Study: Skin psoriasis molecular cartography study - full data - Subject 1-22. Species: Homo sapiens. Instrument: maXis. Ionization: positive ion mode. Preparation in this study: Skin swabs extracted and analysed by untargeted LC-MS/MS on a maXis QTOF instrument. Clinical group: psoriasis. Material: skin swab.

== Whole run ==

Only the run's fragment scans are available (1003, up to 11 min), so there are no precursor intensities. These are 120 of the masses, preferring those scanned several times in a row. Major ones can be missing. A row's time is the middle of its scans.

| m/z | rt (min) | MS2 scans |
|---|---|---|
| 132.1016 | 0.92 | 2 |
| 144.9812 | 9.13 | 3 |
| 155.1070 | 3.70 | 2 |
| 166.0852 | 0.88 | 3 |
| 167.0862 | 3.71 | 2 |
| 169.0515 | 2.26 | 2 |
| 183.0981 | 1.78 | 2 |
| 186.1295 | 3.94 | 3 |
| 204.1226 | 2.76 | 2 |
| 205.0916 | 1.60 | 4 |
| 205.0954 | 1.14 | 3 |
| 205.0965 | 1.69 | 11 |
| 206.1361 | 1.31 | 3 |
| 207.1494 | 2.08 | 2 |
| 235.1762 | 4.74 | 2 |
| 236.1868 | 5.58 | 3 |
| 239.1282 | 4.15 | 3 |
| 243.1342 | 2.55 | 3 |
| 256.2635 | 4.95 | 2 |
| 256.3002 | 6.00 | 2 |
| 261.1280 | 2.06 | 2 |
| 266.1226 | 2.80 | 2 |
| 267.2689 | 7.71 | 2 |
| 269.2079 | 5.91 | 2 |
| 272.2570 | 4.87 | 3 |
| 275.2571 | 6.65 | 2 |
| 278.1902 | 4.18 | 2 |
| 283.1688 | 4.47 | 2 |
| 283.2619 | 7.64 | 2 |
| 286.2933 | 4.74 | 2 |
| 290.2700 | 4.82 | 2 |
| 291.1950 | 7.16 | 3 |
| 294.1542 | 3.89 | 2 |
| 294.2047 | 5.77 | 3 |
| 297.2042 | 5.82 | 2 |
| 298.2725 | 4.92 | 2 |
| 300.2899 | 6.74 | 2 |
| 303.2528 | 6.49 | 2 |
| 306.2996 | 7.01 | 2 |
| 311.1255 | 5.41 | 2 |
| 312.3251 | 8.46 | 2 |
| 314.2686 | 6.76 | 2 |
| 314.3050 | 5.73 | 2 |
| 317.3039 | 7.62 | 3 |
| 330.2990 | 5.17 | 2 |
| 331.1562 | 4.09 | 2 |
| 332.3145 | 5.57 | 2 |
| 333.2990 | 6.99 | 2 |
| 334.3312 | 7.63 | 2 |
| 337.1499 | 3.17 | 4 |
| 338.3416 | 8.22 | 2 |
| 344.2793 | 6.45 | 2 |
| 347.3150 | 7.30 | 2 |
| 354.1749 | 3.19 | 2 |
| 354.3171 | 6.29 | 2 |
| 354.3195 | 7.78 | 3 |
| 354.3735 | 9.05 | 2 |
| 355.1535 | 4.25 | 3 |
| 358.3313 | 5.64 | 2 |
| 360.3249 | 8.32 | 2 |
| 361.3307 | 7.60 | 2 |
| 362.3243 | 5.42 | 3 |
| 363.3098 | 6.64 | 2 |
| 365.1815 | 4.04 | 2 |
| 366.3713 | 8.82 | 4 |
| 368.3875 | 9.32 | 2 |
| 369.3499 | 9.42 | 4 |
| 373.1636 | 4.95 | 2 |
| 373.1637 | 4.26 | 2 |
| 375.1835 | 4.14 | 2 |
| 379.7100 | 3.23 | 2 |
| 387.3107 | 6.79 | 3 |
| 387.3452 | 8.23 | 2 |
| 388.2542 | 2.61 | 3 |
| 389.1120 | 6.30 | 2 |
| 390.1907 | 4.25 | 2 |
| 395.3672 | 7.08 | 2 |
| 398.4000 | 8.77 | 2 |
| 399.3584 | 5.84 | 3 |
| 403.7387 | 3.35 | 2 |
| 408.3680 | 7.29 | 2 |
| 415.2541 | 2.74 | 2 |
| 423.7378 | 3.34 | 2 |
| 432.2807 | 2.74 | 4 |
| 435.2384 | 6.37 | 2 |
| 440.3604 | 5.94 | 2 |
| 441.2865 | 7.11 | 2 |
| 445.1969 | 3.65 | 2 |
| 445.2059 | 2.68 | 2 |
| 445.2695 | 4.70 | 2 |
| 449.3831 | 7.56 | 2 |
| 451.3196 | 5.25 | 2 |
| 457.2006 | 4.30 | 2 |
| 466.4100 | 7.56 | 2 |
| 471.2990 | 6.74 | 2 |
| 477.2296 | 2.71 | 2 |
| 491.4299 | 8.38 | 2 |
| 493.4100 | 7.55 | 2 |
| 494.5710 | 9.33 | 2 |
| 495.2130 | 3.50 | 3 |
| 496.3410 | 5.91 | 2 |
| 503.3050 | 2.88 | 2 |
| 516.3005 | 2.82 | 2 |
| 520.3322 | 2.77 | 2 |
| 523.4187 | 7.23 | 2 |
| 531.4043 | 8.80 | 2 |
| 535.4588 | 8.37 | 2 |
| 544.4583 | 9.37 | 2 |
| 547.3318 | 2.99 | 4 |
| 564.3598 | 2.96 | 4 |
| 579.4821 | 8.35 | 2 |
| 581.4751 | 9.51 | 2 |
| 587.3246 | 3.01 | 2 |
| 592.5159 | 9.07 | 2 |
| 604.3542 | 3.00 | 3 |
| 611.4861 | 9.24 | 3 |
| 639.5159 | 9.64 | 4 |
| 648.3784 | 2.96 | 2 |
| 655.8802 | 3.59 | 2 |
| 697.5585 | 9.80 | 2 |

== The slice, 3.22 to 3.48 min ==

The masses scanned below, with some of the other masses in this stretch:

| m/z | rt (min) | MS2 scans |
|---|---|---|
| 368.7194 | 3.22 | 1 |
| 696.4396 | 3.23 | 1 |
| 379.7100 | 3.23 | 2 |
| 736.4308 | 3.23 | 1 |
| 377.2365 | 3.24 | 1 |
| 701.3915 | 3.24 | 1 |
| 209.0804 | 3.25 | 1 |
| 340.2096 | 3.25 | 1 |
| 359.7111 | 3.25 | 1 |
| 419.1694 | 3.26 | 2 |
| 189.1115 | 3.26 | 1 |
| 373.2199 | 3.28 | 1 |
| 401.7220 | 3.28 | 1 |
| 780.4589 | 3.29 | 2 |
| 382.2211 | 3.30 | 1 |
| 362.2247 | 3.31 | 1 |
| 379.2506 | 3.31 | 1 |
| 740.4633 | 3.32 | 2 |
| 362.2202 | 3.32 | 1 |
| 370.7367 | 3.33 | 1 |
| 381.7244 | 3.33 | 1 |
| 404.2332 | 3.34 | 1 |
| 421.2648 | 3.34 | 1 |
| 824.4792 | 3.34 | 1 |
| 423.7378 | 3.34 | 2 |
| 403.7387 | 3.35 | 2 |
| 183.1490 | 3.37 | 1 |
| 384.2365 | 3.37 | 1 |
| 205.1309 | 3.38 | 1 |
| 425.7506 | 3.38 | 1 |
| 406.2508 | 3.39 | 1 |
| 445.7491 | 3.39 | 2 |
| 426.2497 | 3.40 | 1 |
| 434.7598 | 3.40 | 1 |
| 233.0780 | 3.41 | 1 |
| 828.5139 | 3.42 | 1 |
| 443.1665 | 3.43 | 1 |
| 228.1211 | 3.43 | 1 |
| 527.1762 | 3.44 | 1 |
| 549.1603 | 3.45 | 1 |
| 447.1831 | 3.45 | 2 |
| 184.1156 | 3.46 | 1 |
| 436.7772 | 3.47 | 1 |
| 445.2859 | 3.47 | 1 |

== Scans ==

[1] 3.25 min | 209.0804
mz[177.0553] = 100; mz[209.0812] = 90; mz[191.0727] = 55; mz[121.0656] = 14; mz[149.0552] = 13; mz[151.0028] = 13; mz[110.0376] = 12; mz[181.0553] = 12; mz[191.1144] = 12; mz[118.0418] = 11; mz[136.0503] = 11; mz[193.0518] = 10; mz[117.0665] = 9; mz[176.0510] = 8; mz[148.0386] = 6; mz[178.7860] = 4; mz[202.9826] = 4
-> Likely formula C11H12O4 ([M+H]+, ion C11H13O4+). (p = 0.88).
Peak formulas, by exact mass: 118.0418: C8H6O+• | 121.0656: C8H9O+ (C3H4O3 lost) | 136.0503: C8H8O2+• | 177.0553: C10H9O3+ (CH4O lost) | 209.0812: C11H13O4+ precursor
Possible structures for C11H12O4 [M+H]+ (probability): Sinapaldehyde, COc1cc(C=CC=O)cc(OC)c1O (0.29) | COC(=O)C1=CC2OC1(C)C1(CC1)C2=O (0.03) | other (0.68)

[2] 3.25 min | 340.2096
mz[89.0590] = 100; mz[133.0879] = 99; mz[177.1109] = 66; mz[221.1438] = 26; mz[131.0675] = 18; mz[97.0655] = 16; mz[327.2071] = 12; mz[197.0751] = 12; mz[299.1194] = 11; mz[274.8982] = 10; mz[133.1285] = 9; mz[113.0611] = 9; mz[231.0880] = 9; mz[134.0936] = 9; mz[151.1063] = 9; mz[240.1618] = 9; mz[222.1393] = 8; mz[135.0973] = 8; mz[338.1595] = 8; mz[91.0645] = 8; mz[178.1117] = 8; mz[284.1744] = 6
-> Best ion formula, uncertain: C16H31NNaO5+. Another ion of the same compound would help confirm this. (p = 0.70).
Peak formulas, by exact mass: 89.0590: C4H9O2+ | 97.0655: C6H9O+ | 133.0879: C9H11N+• | 177.1109: C8H17O4+ (C8H14NNaO lost)

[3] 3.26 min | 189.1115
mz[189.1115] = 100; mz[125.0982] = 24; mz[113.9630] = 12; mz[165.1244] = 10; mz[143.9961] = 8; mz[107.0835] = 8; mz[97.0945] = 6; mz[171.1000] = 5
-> Likely formula C9H16O4 ([M+H]+, ion C9H17O4+).

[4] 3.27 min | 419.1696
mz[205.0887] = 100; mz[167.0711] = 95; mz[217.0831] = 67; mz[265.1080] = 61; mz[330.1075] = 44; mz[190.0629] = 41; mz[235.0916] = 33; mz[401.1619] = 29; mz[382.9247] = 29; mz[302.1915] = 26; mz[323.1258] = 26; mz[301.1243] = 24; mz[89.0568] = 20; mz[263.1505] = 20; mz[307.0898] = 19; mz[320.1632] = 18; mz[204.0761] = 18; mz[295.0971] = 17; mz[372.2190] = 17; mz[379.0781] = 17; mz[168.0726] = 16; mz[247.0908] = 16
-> Composition C22H27O8+; not identified further. Some main peaks are unassigned, so the spectrum may be mixed.

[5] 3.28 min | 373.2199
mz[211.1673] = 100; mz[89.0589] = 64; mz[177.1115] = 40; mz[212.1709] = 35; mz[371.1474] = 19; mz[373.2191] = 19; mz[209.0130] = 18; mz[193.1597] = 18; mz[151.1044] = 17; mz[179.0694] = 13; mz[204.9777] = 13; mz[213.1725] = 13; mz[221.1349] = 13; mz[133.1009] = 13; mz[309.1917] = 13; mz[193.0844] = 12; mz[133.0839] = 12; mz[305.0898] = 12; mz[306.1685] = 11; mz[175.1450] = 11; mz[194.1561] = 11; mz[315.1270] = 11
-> Likely formula C19H32O7 ([M+H]+, ion C19H33O7+). This scan alone may not settle the call. (p = 0.83).
Peak formulas, by exact mass: 89.0589: C4H9O2+ | 133.1009: C10H13+ | 177.1115: C8H17O4+ (C11H16O3 lost) | 179.0694: C10H11O3+ | 193.0844: C11H13O3+ | 193.1597: C13H21O+ (C6H12O6 lost) | 211.1673: C13H23O2+ (C6H10O5 lost) | 309.1917: C14H29O7+ (C5H4 lost)

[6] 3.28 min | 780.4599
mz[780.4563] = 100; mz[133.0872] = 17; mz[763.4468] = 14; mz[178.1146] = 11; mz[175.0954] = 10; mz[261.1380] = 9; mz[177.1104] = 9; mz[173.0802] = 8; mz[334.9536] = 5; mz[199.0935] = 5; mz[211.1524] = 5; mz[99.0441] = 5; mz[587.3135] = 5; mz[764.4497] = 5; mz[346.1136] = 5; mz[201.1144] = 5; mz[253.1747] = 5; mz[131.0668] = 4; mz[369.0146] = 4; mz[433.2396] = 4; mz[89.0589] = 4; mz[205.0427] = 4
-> Small ions: 89.0589 C4H9O2+. Often a marker: 89.0589 (polyethylene glycol unit); isomers are possible.

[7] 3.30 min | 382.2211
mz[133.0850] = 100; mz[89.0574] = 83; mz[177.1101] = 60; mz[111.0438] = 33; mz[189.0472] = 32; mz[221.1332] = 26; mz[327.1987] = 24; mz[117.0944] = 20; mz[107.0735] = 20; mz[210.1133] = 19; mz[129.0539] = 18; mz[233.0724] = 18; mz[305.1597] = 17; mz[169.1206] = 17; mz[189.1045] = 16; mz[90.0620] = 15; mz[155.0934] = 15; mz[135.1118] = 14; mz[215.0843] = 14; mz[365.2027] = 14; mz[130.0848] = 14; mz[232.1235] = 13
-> Best ion formula, uncertain: C20H32NO6+. Some main peaks are unassigned, so the spectrum may be mixed.

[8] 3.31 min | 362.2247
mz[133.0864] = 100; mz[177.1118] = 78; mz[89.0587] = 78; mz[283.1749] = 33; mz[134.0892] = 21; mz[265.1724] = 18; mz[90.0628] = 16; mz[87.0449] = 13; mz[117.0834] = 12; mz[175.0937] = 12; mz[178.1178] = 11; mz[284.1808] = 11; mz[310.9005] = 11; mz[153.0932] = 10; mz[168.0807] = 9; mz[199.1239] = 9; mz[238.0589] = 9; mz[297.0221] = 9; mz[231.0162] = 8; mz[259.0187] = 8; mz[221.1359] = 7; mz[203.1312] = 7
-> Small ions: 89.0587 C4H9O2+, 87.0449 C4H7O2+. Often a marker: 89.0587 (polyethylene glycol unit); isomers are possible.

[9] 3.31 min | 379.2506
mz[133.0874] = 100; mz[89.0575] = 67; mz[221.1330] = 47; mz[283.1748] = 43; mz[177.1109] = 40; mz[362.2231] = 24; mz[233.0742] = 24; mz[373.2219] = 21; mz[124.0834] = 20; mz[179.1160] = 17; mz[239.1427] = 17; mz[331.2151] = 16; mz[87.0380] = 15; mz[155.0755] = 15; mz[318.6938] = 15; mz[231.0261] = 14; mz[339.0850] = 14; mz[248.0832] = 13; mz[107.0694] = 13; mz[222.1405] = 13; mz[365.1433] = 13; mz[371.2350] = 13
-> Precursor loses NH3 to 362.2231. Small ions: 107.0694 C4H11O3+.

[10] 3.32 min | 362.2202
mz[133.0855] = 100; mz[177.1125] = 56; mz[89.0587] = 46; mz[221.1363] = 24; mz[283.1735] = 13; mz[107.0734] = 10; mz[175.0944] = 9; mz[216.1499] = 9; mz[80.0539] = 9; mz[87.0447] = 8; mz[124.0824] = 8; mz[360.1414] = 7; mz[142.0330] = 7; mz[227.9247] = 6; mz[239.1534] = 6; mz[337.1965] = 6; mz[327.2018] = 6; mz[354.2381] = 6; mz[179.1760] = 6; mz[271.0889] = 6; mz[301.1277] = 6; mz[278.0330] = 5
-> Small ions: 89.0587 C4H9O2+, 87.0447 C4H7O2+. Often a marker: 89.0587 (polyethylene glycol unit); isomers are possible.

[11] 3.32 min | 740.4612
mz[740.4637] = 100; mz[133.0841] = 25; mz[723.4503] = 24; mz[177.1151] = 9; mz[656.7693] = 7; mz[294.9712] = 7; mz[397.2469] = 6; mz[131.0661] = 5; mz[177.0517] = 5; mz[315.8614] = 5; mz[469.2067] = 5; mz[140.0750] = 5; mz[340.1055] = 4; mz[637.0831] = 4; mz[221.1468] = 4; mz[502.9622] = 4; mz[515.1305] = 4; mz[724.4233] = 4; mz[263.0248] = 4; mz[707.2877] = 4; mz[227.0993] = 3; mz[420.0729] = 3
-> Best ion formula, uncertain: C32H70NO17+. This scan alone may not settle the call.

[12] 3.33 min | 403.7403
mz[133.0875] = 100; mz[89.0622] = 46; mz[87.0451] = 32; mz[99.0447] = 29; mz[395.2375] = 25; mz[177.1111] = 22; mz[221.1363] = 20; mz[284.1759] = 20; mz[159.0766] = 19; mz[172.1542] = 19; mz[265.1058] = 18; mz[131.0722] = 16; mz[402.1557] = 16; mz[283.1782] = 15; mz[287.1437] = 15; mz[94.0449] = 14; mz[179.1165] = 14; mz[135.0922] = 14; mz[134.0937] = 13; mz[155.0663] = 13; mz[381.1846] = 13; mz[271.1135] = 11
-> Small ions: 172.1542 C7H18N5+, 99.0447 C5H7O2+, 87.0451 C4H7O2+.

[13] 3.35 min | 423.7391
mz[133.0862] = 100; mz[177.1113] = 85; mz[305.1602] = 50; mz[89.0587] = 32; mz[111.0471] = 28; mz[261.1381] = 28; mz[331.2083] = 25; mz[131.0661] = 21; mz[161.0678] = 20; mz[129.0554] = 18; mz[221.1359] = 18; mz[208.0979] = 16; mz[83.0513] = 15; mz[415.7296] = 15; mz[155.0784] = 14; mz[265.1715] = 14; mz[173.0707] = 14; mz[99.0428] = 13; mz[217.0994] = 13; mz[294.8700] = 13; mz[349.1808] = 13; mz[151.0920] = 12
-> Small ions: 133.0862 C6H13O3+, 89.0587 C4H9O2+. Often a marker: 133.0862 (polyethylene glycol unit), 89.0587 (polyethylene glycol unit); isomers are possible.

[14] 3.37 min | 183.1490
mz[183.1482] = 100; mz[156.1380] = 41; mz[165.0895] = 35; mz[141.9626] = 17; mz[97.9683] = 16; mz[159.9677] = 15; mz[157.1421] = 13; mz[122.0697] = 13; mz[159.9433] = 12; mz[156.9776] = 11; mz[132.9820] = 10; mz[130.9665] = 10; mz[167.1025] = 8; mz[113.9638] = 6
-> Composition C10H19N2O+; not identified further. This scan alone may not settle the call.

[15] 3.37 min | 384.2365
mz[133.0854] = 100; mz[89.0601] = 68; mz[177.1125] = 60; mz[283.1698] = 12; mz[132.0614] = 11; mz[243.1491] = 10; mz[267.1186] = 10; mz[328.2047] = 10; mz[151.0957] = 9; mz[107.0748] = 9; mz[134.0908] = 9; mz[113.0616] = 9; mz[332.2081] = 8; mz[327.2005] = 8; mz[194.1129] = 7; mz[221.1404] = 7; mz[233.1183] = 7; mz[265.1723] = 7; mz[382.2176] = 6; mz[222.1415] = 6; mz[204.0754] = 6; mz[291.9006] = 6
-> Best ion formula, uncertain: C20H34NO6+. This scan alone may not settle the call. (p = 0.78).
Peak formulas, by exact mass: 89.0601: C4H9O2+ | 133.0854: C6H13O3+ | 151.0957: C6H15O4+ | 177.1125: C8H17O4+ | 283.1698: C19H23O2+ | 332.2081: C16H30NO6+ (C4H4 lost)

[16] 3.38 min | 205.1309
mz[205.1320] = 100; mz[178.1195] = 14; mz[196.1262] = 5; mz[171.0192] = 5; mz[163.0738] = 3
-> Best ion formula, uncertain: C10H18N2NaO+. This scan alone may not settle the call. (p = 0.82).
Peak formulas, by exact mass: 178.1195: C9H17NNaO+ (HCN lost) | 205.1320: C10H18N2NaO+ precursor

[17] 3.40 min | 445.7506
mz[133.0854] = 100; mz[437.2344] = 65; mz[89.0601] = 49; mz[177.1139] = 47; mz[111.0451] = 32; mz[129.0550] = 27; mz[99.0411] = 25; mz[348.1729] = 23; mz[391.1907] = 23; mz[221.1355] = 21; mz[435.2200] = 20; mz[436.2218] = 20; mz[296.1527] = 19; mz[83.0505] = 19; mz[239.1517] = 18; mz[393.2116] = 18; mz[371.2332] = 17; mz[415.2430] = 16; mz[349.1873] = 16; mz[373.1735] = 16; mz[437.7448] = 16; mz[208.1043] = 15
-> Small ions: 129.0550 C6H9O3+, 89.0601 C4H9O2+. Often a marker: 89.0601 (polyethylene glycol unit); isomers are possible.

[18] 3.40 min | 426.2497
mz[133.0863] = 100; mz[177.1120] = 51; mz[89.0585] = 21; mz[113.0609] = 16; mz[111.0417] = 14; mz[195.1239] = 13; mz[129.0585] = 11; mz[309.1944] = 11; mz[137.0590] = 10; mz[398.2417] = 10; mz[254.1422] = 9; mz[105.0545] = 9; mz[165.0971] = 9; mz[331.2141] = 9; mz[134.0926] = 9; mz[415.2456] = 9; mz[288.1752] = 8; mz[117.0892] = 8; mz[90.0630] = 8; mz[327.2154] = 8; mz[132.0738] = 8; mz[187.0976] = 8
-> Small ions: 133.0863 C6H13O3+, 105.0545 C4H9O3+, 89.0585 C4H9O2+. Often a marker: 133.0863 (polyethylene glycol unit), 89.0585 (polyethylene glycol unit); isomers are possible.

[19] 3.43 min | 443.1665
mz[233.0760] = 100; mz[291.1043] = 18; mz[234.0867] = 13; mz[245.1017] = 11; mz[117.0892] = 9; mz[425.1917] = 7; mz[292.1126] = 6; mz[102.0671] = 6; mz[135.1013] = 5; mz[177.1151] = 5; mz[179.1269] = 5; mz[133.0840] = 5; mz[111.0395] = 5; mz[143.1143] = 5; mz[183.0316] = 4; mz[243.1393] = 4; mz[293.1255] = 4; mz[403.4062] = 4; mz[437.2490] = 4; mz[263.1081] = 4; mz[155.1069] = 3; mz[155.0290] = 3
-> Best ion formula, uncertain: C22H28NaO8+. (p = 0.57).
Peak formulas, by exact mass: 135.1013: C6H15O3+ | 179.1269: C8H19O4+ | 233.0760: C11H14NaO4+ | 245.1017: C11H17O6+ (C11H11NaO2 lost) | 291.1043: C10H20NaO8+ (C12H8 lost)

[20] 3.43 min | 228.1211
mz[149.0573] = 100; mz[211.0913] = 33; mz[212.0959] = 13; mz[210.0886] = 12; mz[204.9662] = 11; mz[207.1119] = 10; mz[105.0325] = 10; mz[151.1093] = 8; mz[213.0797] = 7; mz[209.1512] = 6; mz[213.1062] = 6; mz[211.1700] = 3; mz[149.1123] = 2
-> Best ion formula, uncertain: C11H18NO4+. This scan alone may not settle the call. Some main peaks are unassigned, so the spectrum may be mixed.

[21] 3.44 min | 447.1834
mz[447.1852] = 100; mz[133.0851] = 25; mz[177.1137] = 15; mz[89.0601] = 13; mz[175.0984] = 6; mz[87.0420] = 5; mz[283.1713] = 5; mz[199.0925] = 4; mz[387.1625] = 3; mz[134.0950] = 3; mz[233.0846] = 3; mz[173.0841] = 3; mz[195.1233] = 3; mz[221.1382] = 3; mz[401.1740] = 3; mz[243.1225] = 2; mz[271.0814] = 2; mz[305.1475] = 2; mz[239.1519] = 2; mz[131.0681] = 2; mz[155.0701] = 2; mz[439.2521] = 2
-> Best ion formula, uncertain: C20H31O11+. This scan alone may not settle the call. (p = 0.78).
Peak formulas, by exact mass: 89.0601: C4H9O2+ | 133.0851: C6H13O3+ | 155.0701: C8H11O3+ | 195.1233: C8H19O5+ | 221.1382: C10H21O5+ | 243.1225: C12H19O5+ | 271.0814: C12H15O7+ (C8H16O4 lost) | 387.1625: C18H27O9+ (C2H4O2 lost) | 447.1852: C20H31O11+ precursor

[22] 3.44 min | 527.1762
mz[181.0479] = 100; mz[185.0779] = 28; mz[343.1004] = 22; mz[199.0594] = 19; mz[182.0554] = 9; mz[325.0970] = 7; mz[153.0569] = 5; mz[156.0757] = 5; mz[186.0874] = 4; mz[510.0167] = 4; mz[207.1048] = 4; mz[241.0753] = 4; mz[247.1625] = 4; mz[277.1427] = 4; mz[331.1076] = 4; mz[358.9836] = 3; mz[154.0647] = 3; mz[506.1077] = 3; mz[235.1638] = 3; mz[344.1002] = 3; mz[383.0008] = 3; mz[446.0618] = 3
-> Likely formula C24H30O13 ([M+H]+, ion C24H31O13+). This scan alone may not settle the call. (p = 0.75).
Peak formulas, by exact mass: 181.0479: C9H9O4+ | 199.0594: C9H11O5+ | 343.1004: C15H19O9+ (C9H12O4 lost)
Possible structures for C24H30O13 [M+H]+ (probability): COc1cc(C(=O)OCC2OC(Oc3cc(OC)c(OC)c(OC)c3)C(O)C(O)C2O)cc(OC)c1O (0.16) | other (0.84)

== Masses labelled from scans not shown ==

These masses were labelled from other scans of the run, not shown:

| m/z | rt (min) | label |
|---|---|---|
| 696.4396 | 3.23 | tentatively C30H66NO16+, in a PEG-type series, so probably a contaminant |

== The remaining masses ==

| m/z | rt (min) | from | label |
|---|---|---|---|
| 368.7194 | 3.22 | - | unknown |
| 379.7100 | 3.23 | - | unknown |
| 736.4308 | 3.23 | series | likely a PEG-type polymer or detergent, in a series with steps of C2H4O |
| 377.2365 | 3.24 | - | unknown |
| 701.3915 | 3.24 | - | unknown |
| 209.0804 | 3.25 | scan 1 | probably C11H12O4 [M+H]+ |
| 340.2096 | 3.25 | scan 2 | tentatively C16H31NNaO5+, in a PEG-type series, so probably a contaminant |
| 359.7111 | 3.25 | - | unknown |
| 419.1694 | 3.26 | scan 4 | probably C22H27O8+ (the spectrum may be mixed) |
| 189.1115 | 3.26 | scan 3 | probably C9H16O4 [M+H]+ |
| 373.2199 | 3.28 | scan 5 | probably C19H32O7 [M+H]+ |
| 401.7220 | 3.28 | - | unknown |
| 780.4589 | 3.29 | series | likely a PEG-type polymer or detergent, in a series with steps of C2H4O |
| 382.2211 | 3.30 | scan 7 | tentatively C20H32NO6+ (the spectrum may be mixed) |
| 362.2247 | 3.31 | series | likely a PEG-type polymer or detergent, in a series with steps of C2H4O |
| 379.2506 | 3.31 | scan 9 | unknown |
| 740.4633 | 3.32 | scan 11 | tentatively C32H70NO17+, in a PEG-type series, so probably a contaminant |
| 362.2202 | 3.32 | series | likely a PEG-type polymer or detergent, in a series with steps of C2H4O |
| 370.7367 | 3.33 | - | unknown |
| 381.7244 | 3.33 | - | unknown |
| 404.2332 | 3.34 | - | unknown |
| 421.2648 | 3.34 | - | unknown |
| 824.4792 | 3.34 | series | likely a PEG-type polymer or detergent, in a series with steps of C2H4O |
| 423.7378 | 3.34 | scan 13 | unknown |
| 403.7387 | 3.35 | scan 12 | unknown |
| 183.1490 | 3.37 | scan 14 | probably C10H19N2O+ |
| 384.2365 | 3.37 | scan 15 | tentatively C20H34NO6+, in a PEG-type series, so probably a contaminant |
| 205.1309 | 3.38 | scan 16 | tentatively C10H18N2NaO+ |
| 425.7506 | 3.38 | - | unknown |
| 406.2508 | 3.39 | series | likely a PEG-type polymer or detergent, in a series with steps of C2H4O |
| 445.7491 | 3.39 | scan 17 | unknown |
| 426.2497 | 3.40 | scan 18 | unknown |
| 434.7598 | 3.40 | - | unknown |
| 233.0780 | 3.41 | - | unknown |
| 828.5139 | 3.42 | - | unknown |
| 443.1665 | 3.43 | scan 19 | tentatively C22H28NaO8+ |
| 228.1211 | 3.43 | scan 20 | tentatively C11H18NO4+ (the spectrum may be mixed) |
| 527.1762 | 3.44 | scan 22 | probably C24H30O13 [M+H]+ |
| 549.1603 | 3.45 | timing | probably [M+Na]+ of the molecule that gives 527.1762 (C24H30O13) |
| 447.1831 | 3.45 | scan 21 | tentatively C20H31O11+ |
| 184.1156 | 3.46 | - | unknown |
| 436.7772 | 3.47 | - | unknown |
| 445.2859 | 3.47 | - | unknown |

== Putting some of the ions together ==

- At 3.44 min, 2 masses probably come from one molecule, C24H30O13: 527.1762 [M+H]+ and 549.1603 [M+Na]+.